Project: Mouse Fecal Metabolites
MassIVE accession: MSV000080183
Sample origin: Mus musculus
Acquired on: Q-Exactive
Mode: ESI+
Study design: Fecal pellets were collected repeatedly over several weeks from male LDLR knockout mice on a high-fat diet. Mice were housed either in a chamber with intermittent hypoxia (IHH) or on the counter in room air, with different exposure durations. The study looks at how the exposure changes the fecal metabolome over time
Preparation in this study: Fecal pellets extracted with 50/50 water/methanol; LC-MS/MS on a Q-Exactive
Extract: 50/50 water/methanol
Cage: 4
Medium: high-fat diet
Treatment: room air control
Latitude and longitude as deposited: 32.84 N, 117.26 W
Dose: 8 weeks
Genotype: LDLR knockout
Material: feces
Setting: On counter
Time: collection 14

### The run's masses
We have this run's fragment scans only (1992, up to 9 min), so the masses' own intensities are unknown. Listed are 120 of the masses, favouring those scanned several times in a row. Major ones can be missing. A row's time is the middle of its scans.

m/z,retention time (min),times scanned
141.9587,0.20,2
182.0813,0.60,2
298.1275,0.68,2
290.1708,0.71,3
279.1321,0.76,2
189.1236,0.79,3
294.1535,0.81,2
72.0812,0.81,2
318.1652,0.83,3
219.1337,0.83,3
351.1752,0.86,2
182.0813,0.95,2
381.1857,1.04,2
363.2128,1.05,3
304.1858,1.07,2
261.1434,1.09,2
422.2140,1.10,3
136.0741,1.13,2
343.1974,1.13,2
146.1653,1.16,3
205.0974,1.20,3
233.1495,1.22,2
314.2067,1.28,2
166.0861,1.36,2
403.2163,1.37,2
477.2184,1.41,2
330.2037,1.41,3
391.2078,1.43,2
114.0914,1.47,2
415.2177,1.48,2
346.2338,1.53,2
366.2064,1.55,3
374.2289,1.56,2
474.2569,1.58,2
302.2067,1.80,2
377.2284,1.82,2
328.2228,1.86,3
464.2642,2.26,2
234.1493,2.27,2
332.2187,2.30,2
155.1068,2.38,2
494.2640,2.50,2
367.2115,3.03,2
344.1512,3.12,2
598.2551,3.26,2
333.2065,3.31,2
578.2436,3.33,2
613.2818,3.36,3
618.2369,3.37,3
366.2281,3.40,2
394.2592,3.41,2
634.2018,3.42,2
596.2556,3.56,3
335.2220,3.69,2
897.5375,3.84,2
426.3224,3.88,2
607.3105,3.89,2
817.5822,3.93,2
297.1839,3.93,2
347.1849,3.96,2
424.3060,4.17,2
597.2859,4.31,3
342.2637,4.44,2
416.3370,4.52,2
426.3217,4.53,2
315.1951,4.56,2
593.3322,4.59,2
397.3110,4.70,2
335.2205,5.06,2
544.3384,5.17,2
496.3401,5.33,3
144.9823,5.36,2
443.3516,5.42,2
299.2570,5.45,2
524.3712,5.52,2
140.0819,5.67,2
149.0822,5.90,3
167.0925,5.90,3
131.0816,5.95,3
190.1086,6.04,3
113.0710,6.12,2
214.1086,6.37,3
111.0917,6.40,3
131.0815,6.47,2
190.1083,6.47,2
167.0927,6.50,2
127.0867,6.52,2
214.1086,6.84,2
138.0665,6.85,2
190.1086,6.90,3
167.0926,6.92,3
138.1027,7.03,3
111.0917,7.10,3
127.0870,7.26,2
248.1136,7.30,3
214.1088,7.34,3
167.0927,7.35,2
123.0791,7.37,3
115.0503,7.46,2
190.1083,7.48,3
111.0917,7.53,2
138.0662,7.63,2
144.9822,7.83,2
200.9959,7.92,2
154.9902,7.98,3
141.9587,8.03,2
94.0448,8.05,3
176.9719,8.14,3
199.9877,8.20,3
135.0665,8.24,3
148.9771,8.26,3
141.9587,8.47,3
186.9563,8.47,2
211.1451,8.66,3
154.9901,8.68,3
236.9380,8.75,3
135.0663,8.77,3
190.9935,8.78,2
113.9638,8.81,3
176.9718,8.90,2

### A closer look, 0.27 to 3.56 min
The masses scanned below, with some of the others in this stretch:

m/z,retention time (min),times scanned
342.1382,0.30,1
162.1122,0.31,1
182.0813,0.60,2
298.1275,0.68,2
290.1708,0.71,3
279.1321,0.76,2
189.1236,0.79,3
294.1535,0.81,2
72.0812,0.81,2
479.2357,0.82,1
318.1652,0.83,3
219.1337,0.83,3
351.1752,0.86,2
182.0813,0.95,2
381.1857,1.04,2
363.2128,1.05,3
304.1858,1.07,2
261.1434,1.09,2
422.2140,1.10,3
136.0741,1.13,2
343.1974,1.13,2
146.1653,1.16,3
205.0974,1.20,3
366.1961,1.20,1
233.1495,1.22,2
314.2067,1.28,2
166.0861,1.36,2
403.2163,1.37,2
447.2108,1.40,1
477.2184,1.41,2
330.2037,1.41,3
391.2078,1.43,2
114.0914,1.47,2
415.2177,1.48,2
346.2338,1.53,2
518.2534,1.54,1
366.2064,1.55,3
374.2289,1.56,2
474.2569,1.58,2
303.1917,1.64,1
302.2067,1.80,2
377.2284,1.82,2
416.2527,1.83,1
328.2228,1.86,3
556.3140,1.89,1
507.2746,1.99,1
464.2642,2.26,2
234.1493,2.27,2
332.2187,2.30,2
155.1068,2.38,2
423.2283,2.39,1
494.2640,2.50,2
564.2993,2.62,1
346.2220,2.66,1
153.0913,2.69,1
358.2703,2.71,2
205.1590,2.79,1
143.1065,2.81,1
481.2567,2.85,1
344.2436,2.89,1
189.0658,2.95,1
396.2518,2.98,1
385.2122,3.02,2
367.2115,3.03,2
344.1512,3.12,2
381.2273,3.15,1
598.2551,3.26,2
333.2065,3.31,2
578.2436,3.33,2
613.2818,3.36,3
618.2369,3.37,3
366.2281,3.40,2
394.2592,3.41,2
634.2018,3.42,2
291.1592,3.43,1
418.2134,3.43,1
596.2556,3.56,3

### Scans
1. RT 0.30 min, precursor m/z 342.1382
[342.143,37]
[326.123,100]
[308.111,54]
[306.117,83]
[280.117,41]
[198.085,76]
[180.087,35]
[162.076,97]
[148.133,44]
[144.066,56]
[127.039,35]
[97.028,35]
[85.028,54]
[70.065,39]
Likely formula C12H23NO10 ([M+H]+, ion C12H24NO10+).
Peaks:
  342.143 C12H24NO10+ precursor
  306.117 C12H20NO8+ (2 H2O lost)
  180.087 C6H14NO5+
  162.076 C6H12NO4+
  148.133 C7H18NO2+
  144.066 C6H10NO3+
  127.039 C6H7O3+
  97.028 C5H5O2+
  85.028 C4H5O2+
  70.065 C4H8N+

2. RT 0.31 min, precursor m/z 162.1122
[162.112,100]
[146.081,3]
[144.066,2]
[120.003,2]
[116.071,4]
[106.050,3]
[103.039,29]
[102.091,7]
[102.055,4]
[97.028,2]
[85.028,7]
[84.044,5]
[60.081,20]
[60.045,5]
Ion formula C7H16NO3+; adduct and structure open.
Peaks:
  162.112 C7H16NO3+ precursor
  146.081 C6H12NO3+ (CH4 lost)
  116.071 C5H10NO2+ (C2H6O lost)
  106.050 C3H8NO3+ (C4H8 lost)
  103.039 C4H7O3+ (C3H9N lost)
  102.091 C5H12NO+ (C2H4O2 lost)
  102.055 C4H8NO2+ (C3H8O lost)
  85.028 C4H5O2+
  84.044 C4H6NO+
  60.081 C3H10N+
  60.045 C2H6NO+

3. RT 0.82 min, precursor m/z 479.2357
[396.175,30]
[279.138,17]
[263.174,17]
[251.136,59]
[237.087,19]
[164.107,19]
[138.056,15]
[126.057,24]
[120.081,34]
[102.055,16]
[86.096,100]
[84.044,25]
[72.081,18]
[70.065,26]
Small ions: 138.056 C7H8NO2+, 120.081 C8H10N+, 102.055 C4H8NO2+, 86.096 C5H12N+, 84.044 C4H6NO+, 72.081 C4H10N+, 70.065 C4H8N+. Often a marker: 120.081 (phenylalanine immonium), 86.096 (leucine or isoleucine immonium), 84.044 (glutamate or glutamine fragment); isomers are possible. Formula: undetermined. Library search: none.

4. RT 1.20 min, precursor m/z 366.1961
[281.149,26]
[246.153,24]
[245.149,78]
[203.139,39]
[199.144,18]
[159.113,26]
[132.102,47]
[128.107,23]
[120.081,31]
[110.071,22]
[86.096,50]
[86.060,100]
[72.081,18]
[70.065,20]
Small ions: 120.081 C8H10N+, 86.096 C5H12N+, 86.060 C4H8NO+, 72.081 C4H10N+, 70.065 C4H8N+. Often a marker: 120.081 (phenylalanine immonium), 86.096 (leucine or isoleucine immonium), 70.065 (proline immonium); isomers are possible. Formula: undetermined. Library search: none.

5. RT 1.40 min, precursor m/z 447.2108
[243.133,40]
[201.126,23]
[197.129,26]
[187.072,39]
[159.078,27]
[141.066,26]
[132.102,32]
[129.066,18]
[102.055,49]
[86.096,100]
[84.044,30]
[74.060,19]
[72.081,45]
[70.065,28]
Likely formula C18H30N4O9 ([M+H]+, ion C18H31N4O9+). Likely class: Polypeptides.
Peaks:
  243.133 C11H19N2O4+
  201.126 C14H17O+
  197.129 C10H17N2O2+
  187.072 C7H11N2O4+
  159.078 C9H9N3+•
  141.066 C6H9N2O2+
  132.102 C6H14NO2+
  129.066 C5H9N2O2+
  102.055 C4H8NO2+
  86.096 C5H12N+
  84.044 C4H6NO+
  74.060 C3H8NO+
  72.081 C4H10N+
  70.065 C4H8N+

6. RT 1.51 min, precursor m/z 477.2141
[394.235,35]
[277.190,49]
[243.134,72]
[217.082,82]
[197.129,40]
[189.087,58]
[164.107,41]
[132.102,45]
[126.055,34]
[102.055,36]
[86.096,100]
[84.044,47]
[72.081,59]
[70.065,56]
Small ions: 102.055 C4H8NO2+, 86.096 C5H12N+, 84.044 C4H6NO+, 72.081 C4H10N+, 70.065 C4H8N+. Often a marker: 86.096 (leucine or isoleucine immonium), 84.044 (glutamate or glutamine fragment), 70.065 (proline immonium); isomers are possible. Formula: undetermined. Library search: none.

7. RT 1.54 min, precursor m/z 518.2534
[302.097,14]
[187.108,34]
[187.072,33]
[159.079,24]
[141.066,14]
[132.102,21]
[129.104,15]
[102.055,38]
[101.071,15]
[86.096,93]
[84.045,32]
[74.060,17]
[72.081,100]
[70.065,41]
Small ions: 102.055 C4H8NO2+, 101.071 C4H9N2O+, 86.096 C5H12N+, 84.045 C4H6NO+, 74.060 C3H8NO+, 72.081 C4H10N+, 70.065 C4H8N+. Often a marker: 86.096 (leucine or isoleucine immonium), 84.045 (glutamate or glutamine fragment), 70.065 (proline immonium); isomers are possible. Formula: undetermined. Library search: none.

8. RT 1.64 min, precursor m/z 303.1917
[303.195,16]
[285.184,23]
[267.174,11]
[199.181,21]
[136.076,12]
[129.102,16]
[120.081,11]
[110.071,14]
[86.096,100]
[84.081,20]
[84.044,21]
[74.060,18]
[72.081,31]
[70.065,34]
Ion C14H27N2O5+; neutral C14H26N2O5, RDBE 3; structure open.
Peaks:
  303.195 C14H27N2O5+ precursor
  199.181 C11H23N2O+
  136.076 C8H10NO+
  129.102 C6H13N2O+
  120.081 C8H10N+
  86.096 C5H12N+
  84.081 C5H10N+
  84.044 C4H6NO+
  74.060 C3H8NO+
  72.081 C4H10N+
  70.065 C4H8N+

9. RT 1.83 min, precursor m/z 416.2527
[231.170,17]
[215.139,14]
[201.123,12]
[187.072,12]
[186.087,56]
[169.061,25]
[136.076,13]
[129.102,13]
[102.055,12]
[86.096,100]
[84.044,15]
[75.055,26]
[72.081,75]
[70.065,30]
Likely formula C18H33N5O6 ([M+H]+, ion C18H34N5O6+).
Peaks:
  231.170 C11H23N2O3+
  215.139 C10H19N2O3+
  201.123 C9H17N2O3+
  187.072 C7H11N2O4+
  186.087 C7H12N3O3+
  169.061 C7H9N2O3+
  136.076 C8H10NO+
  129.102 C6H13N2O+
  102.055 C4H8NO2+
  86.096 C5H12N+
  84.044 C4H6NO+
  75.055 C2H7N2O+
  72.081 C4H10N+
  70.065 C4H8N+

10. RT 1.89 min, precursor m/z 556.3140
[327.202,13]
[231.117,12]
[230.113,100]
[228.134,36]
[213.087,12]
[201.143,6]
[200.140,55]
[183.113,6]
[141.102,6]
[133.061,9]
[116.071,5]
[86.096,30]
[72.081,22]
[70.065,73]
Small ions: 116.071 C5H10NO2+, 86.096 C5H12N+, 72.081 C4H10N+, 70.065 C4H8N+. Often a marker: 86.096 (leucine or isoleucine immonium), 70.065 (proline immonium); isomers are possible. Formula: undetermined. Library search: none.

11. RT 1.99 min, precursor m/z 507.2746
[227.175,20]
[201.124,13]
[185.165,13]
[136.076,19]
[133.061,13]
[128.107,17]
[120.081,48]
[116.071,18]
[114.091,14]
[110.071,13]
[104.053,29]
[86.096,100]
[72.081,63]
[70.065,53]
Small ions: 120.081 C8H10N+, 116.071 C5H10NO2+, 86.096 C5H12N+, 72.081 C4H10N+, 70.065 C4H8N+. Often a marker: 120.081 (phenylalanine immonium), 86.096 (leucine or isoleucine immonium), 70.065 (proline immonium); isomers are possible. Formula: undetermined. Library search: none.

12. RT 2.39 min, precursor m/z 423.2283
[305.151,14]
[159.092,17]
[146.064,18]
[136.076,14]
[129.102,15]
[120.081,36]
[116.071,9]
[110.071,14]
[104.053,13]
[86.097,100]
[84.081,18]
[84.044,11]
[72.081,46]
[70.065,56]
Small ions: 159.092 C10H11N2+, 120.081 C8H10N+, 116.071 C5H10NO2+, 86.097 C5H12N+, 84.081 C5H10N+, 84.044 C4H6NO+, 72.081 C4H10N+, 70.065 C4H8N+. Often a marker: 159.092 (tryptophan immonium), 120.081 (phenylalanine immonium), 86.097 (leucine or isoleucine immonium); isomers are possible. Candidate ion formulas, none certain: C25H31N2O4+, score 0.29. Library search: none.

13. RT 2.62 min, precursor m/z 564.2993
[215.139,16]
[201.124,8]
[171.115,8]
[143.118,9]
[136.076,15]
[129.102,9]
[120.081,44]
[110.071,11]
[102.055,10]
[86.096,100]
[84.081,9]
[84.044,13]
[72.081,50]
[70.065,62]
Ion formula C27H42N5O8+; adduct and structure open.
Peaks:
  215.139 C10H19N2O3+
  201.124 C9H17N2O3+
  143.118 C7H15N2O+
  136.076 C8H10NO+
  129.102 C6H13N2O+
  120.081 C8H10N+
  110.071 C5H8N3+
  102.055 C4H8NO2+
  86.096 C5H12N+
  84.081 C5H10N+
  84.044 C4H6NO+
  72.081 C4H10N+
  70.065 C4H8N+

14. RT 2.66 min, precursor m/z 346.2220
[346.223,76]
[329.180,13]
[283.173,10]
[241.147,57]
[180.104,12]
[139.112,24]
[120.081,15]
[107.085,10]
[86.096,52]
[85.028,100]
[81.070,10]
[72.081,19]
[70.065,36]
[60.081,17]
acylcarnitine; CAR 10:1;O2; C17H31NO6; [M+H]+.
Peaks:
  346.223 C17H32NO6+ precursor
  241.147 C16H19NO+•
  139.112 C9H15O+
  120.081 C8H10N+
  107.085 C8H11+
  86.096 C5H12N+
  85.028 C4H5O2+
  81.070 C6H9+
  72.081 C4H10N+
  70.065 C4H8N+
  60.081 C3H10N+

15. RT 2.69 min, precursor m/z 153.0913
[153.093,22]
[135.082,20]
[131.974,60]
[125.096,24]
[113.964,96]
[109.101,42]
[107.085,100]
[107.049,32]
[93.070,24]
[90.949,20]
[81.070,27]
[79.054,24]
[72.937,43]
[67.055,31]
Ion formula C9H13O2+; adduct and structure open.
Peaks:
  153.093 C9H13O2+ precursor
  125.096 C8H13O+ (CO lost)
  109.101 C8H13+ (CO2 lost)
  107.085 C8H11+ (CH2O2 lost)
  107.049 C7H7O+ (C2H6O lost)
  93.070 C7H9+ (C2H4O2 lost)
  81.070 C6H9+ (C3H4O2 lost)
  79.054 C6H7+ (C3H6O2 lost)
  67.055 C5H7+ (C4H6O2 lost)

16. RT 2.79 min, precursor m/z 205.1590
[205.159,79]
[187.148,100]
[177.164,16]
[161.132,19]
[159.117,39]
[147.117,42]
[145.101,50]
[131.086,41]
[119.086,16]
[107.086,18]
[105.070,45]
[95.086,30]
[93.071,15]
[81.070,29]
Ion formula C14H21O+; adduct and structure open.
Peaks:
  205.159 C14H21O+ precursor
  187.148 C14H19+ (H2O lost)
  177.164 C13H21+ (CO lost)
  161.132 C12H17+ (C2H4O lost)
  159.117 C12H15+ (C2H6O lost)
  147.117 C11H15+ (C3H6O lost)
  145.101 C11H13+ (C3H8O lost)
  131.086 C10H11+ (C4H10O lost)
  119.086 C9H11+ (C5H10O lost)
  107.086 C8H11+ (C6H10O lost)
  105.070 C8H9+
  95.086 C7H11+
  93.071 C7H9+
  81.070 C6H9+

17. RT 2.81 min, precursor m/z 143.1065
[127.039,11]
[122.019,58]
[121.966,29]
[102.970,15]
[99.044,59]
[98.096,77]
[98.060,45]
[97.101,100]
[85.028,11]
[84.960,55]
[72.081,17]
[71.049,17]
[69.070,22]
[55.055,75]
Precursor loses CH2O2 to 97.101. Small ions: 98.096 C6H12N+, 97.101 C7H13+, 85.028 C4H5O2+, 72.081 C4H10N+, 71.049 C4H7O+, 69.070 C5H9+, 55.055 C4H7+. Formula: undetermined. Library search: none.

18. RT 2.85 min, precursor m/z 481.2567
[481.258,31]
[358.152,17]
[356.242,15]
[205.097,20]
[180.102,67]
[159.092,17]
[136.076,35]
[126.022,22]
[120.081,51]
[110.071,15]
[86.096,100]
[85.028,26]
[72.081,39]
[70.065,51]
Likely formula C21H40N2O8S ([M+H]+, ion C21H41N2O8S+). A better scan would help confirm this.
Structure candidates for C21H40N2O8S [M+H]+, most likely first:
  C[N+](C)(C)CC(CC(=O)[O-])OC(=O)CCCCCCCCCCC(=O)NCCS(=O)(=O)O (in silico) (17%)
  something else (83%)
Peaks:
  481.258 C21H41N2O8S+ precursor
  358.152 C13H28NO8S+
  356.242 C19H34NO5+
  205.097 C11H13N2O2+
  180.102 C10H14NO2+
  159.092 C10H11N2+
  136.076 C8H10NO+
  126.022 C2H8NO3S+
  120.081 C8H10N+
  86.096 C5H12N+
  85.028 C4H5O2+
  72.081 C4H10N+
  70.065 C4H8N+

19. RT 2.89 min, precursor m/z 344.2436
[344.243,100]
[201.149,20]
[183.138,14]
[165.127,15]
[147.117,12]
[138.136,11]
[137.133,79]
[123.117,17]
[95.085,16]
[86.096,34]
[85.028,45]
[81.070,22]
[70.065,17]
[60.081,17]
Fragments are those of a acylcarnitine. Mass fits CAR 11:1;O, C18H33NO5, as [M+H]+.
Peaks:
  344.243 C18H34NO5+ precursor
  201.149 C11H21O3+
  183.138 C11H19O2+
  165.127 C11H17O+
  147.117 C11H15+
  137.133 C10H17+
  123.117 C9H15+
  95.085 C7H11+
  86.096 C5H12N+
  85.028 C4H5O2+
  81.070 C6H9+
  70.065 C4H8N+
  60.081 C3H10N+

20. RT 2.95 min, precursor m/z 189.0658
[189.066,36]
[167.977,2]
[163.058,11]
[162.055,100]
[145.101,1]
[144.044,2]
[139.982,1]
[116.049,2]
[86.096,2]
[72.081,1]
Likely formula C10H8N2O2 ([M+H]+, ion C10H9N2O2+).
Structure candidates for C10H8N2O2 [M+H]+, most likely first:
  4-oxo-1H-quinoline-2-carboxamide, NC(=O)c1cc(=O)c2ccccc2[nH]1 (9%)
  8-hydroxyquinoline-2-carboxamide, NC(=O)c1ccc2cccc(O)c2n1 (7%)
  something else (84%)
Peaks:
  189.066 C10H9N2O2+ precursor
  162.055 C9H8NO2+ (HCN lost)

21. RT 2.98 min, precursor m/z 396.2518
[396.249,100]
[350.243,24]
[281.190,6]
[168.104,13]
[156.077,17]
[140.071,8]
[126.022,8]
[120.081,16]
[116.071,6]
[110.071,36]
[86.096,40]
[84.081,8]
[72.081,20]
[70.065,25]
Tentative composition C20H34N3O5+. A better scan would help confirm this.
Peaks:
  396.249 C20H34N3O5+ precursor
  350.243 C19H32N3O3+ (CH2O2 lost)
  281.190 C18H23N3+•
  156.077 C6H10N3O2+
  140.071 C7H10NO2+
  120.081 C8H10N+
  116.071 C5H10NO2+
  110.071 C5H8N3+
  86.096 C5H12N+
  84.081 C5H10N+
  72.081 C4H10N+
  70.065 C4H8N+

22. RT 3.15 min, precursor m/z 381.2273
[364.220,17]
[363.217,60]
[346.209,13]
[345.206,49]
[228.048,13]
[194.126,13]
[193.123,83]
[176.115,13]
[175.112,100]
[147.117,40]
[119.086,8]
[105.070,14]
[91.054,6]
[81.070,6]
Likely formula C21H32O6 ([M+H]+, ion C21H33O6+).
Peaks:
  363.217 C21H31O5+ (H2O lost)
  345.206 C21H29O4+ (2 H2O lost)
  193.123 C12H17O2+
  175.112 C12H15O+
  147.117 C11H15+
  119.086 C9H11+
  105.070 C8H9+
  91.054 C7H7+
  81.070 C6H9+

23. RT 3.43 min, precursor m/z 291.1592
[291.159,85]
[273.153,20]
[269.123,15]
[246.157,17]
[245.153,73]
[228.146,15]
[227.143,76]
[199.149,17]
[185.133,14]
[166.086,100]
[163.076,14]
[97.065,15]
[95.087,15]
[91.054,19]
Likely formula C17H22O4 ([M+H]+, ion C17H23O4+).
Peaks:
  291.159 C17H23O4+ precursor
  245.153 C16H21O2+ (CH2O2 lost)
  227.143 C16H19O+ (CH2O2 + H2O lost)
  199.149 C15H19+ (C2H4O4 lost)
  185.133 C14H17+
  163.076 C10H11O2+
  97.065 C6H9O+
  95.087 C7H11+
  91.054 C7H7+

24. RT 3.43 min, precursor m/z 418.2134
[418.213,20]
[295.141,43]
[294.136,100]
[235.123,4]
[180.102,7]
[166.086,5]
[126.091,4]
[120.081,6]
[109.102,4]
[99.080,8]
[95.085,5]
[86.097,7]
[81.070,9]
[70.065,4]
Small ions: 120.081 C8H10N+, 86.097 C5H12N+, 81.070 C6H9+. Formula: undetermined. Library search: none.

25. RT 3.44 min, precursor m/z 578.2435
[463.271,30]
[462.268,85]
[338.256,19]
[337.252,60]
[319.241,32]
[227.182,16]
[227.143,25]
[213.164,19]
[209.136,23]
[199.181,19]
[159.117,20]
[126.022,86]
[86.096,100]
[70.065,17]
[M+H-H2O]+ of C26H45NO10S2; a weak lead is 3-Sulfocholyltaurine, CC(CCC(=O)NCCS(=O)(=O)O)C1CCC2C3C(O)CC4CC(OS(=O)(=O)O)CCC4(C)C3CC(O)C12C or something close to it. Likely class: Steroids and steroid derivatives.
Structure candidates, most likely first:
  3-Sulfocholyltaurine, CC(CCC(=O)NCCS(=O)(=O)O)C1CCC2C3C(O)CC4CC(OS(=O)(=O)O)CCC4(C)C3CC(O)C12C as [M+H-H2O]+ (20%)
  CC(CCC(=O)NCCS(=O)(=O)O)C1CCC2C3C(OS(=O)(=O)O)CC4CC(O)CCC4(C)C3CC(O)C12C as [M+H-H2O]+ (7%)
  CC(CCC(=O)NCCS(=O)(=O)O)C1CCC2C3C(O)C=C4CC(OS(=O)(=O)O)CCC4(C)C3CCC12C as [M+H]+ (6%)
  something else (67%)
Peaks:
  337.252 C24H33O+
  319.241 C24H31+
  227.182 C14H27S+
  227.143 C16H19O+
  213.164 C16H21+
  209.136 C13H21S+
  159.117 C12H15+
  126.022 C2H8NO3S+
  86.096 C5H12N+
  70.065 C4H8N+

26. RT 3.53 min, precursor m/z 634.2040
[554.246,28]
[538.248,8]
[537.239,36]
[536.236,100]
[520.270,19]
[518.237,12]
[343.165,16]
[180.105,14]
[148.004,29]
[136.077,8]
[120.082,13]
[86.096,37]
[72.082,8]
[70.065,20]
Precursor loses SO3 to 554.246. Small ions: 86.096 C5H12N+, 72.082 C4H10N+, 70.065 C4H8N+. Often a marker: 86.096 (leucine or isoleucine immonium), 70.065 (proline immonium); isomers are possible. Formula: undetermined. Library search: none.

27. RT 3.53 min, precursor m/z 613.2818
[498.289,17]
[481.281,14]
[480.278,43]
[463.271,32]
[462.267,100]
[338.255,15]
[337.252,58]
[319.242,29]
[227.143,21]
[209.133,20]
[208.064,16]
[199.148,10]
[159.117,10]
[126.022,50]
Comes out with scan 25, and together they fit one molecule, C26H45NO10S2, as [M+H-H2O]+ there and [M+NH4]+ here. [M+NH4]+ of C26H45NO10S2; a weak lead is 3-Sulfocholyltaurine, CC(CCC(=O)NCCS(=O)(=O)O)C1CCC2C3C(O)CC4CC(OS(=O)(=O)O)CCC4(C)C3CC(O)C12C or something close to it. Likely class: Steroids and steroid derivatives.
Structure candidates for C26H45NO10S2 [M+NH4]+, most likely first:
  3-Sulfocholyltaurine, CC(CCC(=O)NCCS(=O)(=O)O)C1CCC2C3C(O)CC4CC(OS(=O)(=O)O)CCC4(C)C3CC(O)C12C (28%)
  CC(CCC(=O)NCCS(=O)(=O)O)C1CCC2C3C(OS(=O)(=O)O)CC4CC(O)CCC4(C)C3CC(O)C12C (14%)
  CC(CCC(=O)NCCS(=O)(=O)O)C1CCC2C3C(O)CC4CC(O)CCC4(C)C3CC(OS(=O)(=O)O)C12C (in silico) (3%)
  something else (55%)
Peaks:
  498.289 C23H48NO6S2+
  480.278 C22H42NO10+
  462.267 C22H40NO9+
  227.143 C16H19O+
  208.064 C7H14NO4S+
  199.148 C15H19+
  159.117 C12H15+
  126.022 C2H8NO3S+

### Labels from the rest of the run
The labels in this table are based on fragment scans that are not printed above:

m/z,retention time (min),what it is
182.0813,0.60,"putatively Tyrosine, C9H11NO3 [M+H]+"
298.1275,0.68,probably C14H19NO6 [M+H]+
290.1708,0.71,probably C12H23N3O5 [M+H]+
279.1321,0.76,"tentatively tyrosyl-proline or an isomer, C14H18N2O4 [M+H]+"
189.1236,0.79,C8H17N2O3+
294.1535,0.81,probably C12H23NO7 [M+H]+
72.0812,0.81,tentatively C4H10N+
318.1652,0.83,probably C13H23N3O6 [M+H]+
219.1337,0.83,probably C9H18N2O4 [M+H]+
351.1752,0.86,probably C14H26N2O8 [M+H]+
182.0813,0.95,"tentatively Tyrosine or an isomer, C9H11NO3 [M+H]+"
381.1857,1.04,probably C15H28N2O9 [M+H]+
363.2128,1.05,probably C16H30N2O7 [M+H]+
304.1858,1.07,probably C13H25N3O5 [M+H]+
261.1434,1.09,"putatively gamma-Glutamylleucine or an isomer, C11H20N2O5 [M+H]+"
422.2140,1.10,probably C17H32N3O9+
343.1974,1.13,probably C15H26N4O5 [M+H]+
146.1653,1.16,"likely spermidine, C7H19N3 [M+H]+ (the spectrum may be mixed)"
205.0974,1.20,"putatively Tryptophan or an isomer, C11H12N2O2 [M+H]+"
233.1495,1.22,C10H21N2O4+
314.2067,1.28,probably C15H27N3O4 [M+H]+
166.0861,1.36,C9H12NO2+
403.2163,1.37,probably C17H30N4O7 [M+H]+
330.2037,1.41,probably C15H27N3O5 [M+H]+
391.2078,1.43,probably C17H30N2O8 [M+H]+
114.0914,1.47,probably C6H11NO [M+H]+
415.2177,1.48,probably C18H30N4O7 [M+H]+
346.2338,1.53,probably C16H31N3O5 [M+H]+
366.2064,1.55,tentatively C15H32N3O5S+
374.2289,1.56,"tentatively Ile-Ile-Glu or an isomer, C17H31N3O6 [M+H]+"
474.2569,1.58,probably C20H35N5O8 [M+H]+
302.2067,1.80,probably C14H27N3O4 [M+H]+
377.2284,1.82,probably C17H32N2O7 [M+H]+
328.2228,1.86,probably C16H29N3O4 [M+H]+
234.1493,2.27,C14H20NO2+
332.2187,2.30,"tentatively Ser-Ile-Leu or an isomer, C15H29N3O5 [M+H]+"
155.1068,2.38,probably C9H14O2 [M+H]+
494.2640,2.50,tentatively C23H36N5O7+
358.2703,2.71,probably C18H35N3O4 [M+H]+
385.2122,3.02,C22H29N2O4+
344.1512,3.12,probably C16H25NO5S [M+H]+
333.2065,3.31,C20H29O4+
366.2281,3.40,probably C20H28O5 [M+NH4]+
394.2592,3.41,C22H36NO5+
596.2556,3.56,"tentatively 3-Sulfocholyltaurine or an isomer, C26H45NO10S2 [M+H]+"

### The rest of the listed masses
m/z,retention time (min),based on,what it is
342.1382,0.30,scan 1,probably C12H23NO10 [M+H]+
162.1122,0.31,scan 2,C7H16NO3+
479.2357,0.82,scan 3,unassigned
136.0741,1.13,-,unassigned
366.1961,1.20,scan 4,unassigned
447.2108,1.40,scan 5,probably C18H30N4O9 [M+H]+
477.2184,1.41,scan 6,unassigned
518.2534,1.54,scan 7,unassigned
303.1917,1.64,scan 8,C14H27N2O5+
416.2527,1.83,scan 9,probably C18H33N5O6 [M+H]+
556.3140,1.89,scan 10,unassigned
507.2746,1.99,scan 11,unassigned
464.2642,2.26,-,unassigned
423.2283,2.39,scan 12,unassigned
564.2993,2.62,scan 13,C27H42N5O8+
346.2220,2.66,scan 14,"CAR 10:1;O2, C17H31NO6 [M+H]+"
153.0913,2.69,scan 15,C9H13O2+
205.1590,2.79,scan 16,C14H21O+
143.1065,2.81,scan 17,unassigned
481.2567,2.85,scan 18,probably C21H40N2O8S [M+H]+
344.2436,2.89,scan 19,"CAR 11:1;O, C18H33NO5 [M+H]+"
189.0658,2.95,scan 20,probably C10H8N2O2 [M+H]+
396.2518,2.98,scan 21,tentatively C20H34N3O5+
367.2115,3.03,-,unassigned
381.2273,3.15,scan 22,probably C21H32O6 [M+H]+
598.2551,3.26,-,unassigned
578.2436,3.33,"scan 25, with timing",probably [M+H-H2O]+ of the molecule that gives 613.2818 (tentatively 3-Sulfocholyltaurine or an isomer)
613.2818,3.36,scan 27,"tentatively 3-Sulfocholyltaurine or an isomer, C26H45NO10S2 [M+NH4]+"
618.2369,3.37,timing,probably [M+Na]+ of the molecule that gives 613.2818 (tentatively 3-Sulfocholyltaurine or an isomer)
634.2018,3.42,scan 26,unassigned
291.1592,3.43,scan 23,probably C17H22O4 [M+H]+
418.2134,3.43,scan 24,unassigned

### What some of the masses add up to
- At 3.36 min, 3 masses probably come from one molecule, tentatively 3-Sulfocholyltaurine or an isomer (C26H45NO10S2): 613.2818 [M+NH4]+, 618.2369 [M+Na]+ and 578.2436 [M+H-H2O]+.